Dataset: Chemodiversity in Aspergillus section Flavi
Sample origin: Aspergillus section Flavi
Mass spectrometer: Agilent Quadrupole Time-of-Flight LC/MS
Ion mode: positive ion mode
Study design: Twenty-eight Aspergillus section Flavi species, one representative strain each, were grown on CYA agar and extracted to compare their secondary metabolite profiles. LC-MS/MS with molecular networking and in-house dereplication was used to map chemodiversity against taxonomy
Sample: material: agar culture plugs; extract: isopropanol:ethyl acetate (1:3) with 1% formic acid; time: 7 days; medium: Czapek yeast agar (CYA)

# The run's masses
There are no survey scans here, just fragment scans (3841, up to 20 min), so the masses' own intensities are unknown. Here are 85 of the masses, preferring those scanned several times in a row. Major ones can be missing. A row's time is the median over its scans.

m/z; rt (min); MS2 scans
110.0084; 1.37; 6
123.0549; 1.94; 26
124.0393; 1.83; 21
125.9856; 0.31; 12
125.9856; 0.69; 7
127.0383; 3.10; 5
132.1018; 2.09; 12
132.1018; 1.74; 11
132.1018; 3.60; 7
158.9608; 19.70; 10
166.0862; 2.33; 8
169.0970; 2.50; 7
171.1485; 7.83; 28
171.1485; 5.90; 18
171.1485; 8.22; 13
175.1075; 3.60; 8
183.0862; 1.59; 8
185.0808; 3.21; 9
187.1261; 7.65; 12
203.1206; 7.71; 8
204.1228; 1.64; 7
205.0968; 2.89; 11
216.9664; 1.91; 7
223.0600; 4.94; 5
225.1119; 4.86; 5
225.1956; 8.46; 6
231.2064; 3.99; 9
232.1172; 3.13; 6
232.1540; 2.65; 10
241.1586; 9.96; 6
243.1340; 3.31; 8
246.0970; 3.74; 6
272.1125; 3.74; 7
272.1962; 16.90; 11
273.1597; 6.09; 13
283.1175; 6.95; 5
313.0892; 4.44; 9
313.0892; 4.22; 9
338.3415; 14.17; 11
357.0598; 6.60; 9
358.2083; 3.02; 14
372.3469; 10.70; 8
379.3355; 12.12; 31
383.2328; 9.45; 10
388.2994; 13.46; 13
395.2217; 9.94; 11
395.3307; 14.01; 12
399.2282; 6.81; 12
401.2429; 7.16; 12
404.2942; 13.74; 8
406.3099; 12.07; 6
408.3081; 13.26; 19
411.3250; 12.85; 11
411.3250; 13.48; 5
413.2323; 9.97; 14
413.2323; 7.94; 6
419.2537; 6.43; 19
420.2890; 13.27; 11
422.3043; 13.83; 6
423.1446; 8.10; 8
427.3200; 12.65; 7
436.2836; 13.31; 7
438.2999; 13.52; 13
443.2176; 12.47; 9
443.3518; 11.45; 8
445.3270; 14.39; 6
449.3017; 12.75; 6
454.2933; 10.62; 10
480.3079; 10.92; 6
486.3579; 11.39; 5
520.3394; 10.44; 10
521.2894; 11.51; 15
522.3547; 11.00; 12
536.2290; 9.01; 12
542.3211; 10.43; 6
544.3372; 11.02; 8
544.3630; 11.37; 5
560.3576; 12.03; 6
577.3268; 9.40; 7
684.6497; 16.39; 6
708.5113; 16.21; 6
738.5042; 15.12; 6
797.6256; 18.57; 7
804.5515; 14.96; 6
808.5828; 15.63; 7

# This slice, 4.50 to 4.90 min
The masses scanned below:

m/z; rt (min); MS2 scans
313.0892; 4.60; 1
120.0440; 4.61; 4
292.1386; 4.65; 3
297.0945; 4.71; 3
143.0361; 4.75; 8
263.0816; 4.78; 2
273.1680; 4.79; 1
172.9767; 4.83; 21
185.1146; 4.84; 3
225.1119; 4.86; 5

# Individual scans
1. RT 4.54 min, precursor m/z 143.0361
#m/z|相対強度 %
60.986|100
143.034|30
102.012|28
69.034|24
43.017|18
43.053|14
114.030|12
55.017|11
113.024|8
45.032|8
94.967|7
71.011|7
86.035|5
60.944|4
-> Small ions: 113.024 C5H5O3+, 69.034 C4H5O+.

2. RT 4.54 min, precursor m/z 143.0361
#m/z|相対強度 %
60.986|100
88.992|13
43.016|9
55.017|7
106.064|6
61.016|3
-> No annotation.

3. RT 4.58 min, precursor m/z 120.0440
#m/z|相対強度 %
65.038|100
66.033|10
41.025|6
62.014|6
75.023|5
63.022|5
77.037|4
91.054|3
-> Likely formula C7H5NO ([M+H]+, ion C7H6NO+). (p = 0.85).
Assigned peaks: 63.022 C5H3+ loss of C2H3NO; 65.038 C5H5+ loss of C2HNO; 66.033 C4H4N+ loss of C3H2O
Possible structures (probability): Benzoxazole, c1ccc2ocnc2c1 as [M+H]+ 0.35; 2-Aminobenzoic acid, Nc1ccccc1C(=O)O as [M+H-H2O]+ 0.07; Benzisoxazole, c1ccc2oncc2c1 as [M+H]+ 0.04; Anthranil, c1ccc2nocc2c1 as [M+H]+ 0.04; not listed 0.50

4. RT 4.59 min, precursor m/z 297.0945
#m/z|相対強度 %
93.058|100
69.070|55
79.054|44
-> The ion is C12H18NaO7+. This ion alone may not settle the call. Some main peaks are unassigned, so the spectrum may be mixed.

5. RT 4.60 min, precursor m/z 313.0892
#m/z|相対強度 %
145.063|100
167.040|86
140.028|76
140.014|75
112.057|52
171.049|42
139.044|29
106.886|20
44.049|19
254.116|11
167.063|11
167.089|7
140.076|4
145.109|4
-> Tentative composition C12H18NaO8+. A better scan would help confirm this. Some main peaks are unassigned, so the spectrum may be mixed.

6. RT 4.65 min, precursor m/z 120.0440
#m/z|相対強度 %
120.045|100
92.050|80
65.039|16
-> Likely formula C7H5NO ([M+H]+, ion C7H6NO+). (p = 0.98).
Assigned peaks: 65.039 C5H5+ loss of C2HNO; 92.050 C6H6N+ loss of CO; 120.045 precursor
Possible structures for C7H5NO [M+H]+ (probability): 2-Hydroxybenzonitrile, N#Cc1ccccc1O 0.41; 4-Hydroxybenzonitrile, N#Cc1ccc(O)cc1 0.05; Anthranil, c1ccc2nocc2c1 0.05; not listed 0.49

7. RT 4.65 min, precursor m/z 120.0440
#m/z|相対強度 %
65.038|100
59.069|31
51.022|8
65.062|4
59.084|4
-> The ion is C7H6NO+. (p = 0.94).
Assigned peaks: 65.038 C5H5+ loss of C2HNO

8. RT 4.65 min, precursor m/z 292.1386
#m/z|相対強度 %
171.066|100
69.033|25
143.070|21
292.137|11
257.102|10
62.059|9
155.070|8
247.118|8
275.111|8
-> Likely formula C12H18O7 ([M+NH4]+, ion C12H22NO7+).

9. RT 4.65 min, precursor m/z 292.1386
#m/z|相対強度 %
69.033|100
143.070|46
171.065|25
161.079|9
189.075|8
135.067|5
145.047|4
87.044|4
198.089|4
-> Likely formula C12H18O7 ([M+NH4]+, ion C12H22NO7+). (p = 0.95).
Assigned peaks: 69.033 C4H5O+; 87.044 C4H7O2+; 143.070 C7H11O3+; 171.065 C8H11O4+; 189.075 C8H13O5+

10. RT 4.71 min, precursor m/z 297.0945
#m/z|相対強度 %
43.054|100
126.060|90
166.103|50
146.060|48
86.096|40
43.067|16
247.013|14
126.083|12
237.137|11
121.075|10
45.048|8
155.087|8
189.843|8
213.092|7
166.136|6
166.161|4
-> Appears at about the same time as scan 8, and together they fit one molecule, C12H18O7, as [M+NH4]+ there and [M+Na]+ here. Without that clue: Small ions: 121.075 C7H9N2+, 86.096 C5H12N+, 43.054 C3H7+. Possible markers: 86.096 (leucine or isoleucine immonium).

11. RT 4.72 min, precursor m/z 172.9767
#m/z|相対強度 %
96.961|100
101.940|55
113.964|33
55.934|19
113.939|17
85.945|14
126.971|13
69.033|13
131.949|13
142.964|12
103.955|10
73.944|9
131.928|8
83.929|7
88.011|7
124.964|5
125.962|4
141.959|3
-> Likely inorganic or metal-containing ion. (p = 0.80)

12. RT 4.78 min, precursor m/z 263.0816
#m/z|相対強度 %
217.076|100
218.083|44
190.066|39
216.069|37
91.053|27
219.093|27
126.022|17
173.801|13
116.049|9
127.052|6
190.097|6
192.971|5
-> Losses from the precursor: CH2O2 to 217.076. Small ions: 116.049 C8H6N+.

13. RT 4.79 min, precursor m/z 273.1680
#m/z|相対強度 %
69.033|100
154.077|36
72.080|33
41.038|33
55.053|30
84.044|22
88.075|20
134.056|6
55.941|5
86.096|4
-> Small ions: 88.075 C4H10NO+, 84.044 C4H6NO+, 69.033 C4H5O+, 41.038 C3H5+. Possible markers: 84.044 (glutamate or glutamine fragment).

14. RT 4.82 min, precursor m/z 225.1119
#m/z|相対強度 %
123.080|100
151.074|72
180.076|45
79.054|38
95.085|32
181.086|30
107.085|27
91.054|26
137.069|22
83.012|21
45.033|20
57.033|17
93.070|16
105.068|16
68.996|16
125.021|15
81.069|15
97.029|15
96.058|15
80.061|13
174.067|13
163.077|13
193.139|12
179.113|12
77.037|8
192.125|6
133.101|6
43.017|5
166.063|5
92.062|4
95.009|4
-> The ion is C12H17O4+. (p = 0.97).
Assigned peaks: 45.033 C2H5O+; 57.033 C3H5O+; 79.054 C6H7+; 81.069 C6H9+; 83.012 C4H3O2+; 91.054 C7H7+; 93.070 C7H9+; 95.085 C7H11+; 97.029 C5H5O2+; 107.085 C8H11+; 123.080 C8H11O+; 133.101 C10H13+ loss of C2H4O4; 174.067 C11H10O2+•; 181.086 C10H13O3+ loss of C2H4O
Possible structures for C12H16O4 [M+H]+ (probability): C=C1C(=O)OC2C(OC(=O)CC)CCCC12 0.19; C=C1CC2(C(=O)OCC)C(=O)OCC2C1C 0.06; CCOC(=O)C1C(C)C=CC2C(=O)OCC21 0.06; not listed 0.69

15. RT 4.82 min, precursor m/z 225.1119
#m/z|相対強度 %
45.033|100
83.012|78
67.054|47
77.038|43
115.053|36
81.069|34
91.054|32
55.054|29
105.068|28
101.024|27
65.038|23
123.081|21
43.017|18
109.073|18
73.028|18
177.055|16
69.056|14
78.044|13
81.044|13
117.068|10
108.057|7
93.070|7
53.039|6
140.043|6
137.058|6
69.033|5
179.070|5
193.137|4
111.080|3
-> Likely formula C12H16O4 ([M+H]+, ion C12H17O4+). (p = 0.95).
Assigned peaks: 45.033 C2H5O+; 53.039 C4H5+; 55.054 C4H7+; 65.038 C5H5+; 67.054 C5H7+; 69.033 C4H5O+; 73.028 C3H5O2+; 77.038 C6H5+; 81.069 C6H9+; 83.012 C4H3O2+; 91.054 C7H7+; 93.070 C7H9+; 101.024 C4H5O3+; 115.053 C9H7+; 123.081 C8H11O+; 177.055 C10H9O3+; 179.070 C10H11O3+ loss of C2H6O

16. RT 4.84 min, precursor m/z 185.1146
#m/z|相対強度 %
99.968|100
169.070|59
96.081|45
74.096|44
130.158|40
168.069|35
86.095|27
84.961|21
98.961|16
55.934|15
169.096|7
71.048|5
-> Likely inorganic or metal-containing ion. A better scan would help confirm this. (p = 0.78)

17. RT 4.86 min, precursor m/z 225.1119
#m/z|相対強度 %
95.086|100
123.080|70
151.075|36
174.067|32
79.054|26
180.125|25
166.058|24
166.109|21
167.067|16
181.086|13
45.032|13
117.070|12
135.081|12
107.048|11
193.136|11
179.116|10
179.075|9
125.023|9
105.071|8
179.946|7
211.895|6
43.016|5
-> The ion is C12H17O4+. (p = 0.94).
Assigned peaks: 79.054 C6H7+; 95.086 C7H11+; 107.048 C7H7O+; 117.070 C9H9+; 123.080 C8H11O+; 125.023 C6H5O3+; 135.081 C9H11O+ loss of C3H6O3; 151.075 C9H11O2+ loss of C3H6O2; 174.067 C11H10O2+•; 181.086 C10H13O3+ loss of C2H4O

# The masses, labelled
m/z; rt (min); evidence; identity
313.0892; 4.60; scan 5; tentatively C12H18NaO8+ (the spectrum may be mixed)
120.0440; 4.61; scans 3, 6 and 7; probably C7H5NO [M+H]+
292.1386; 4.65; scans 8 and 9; probably C12H18O7 [M+NH4]+
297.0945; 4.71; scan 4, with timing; probably [M+Na]+ of the molecule that gives 292.1386 (C12H18O7)
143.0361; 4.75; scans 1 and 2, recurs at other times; unknown (perhaps background, or a peak's tail)
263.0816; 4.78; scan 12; unknown
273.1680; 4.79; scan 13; unknown
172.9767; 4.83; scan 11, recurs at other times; probably an inorganic or metal-containing ion (perhaps background, or a peak's tail)
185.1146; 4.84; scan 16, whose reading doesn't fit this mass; unknown
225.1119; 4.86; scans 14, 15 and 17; probably C12H16O4 [M+H]+

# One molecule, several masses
- At 4.65 min, 2 masses probably come from one molecule, C12H18O7: 292.1386 [M+NH4]+ and 297.0945 [M+Na]+.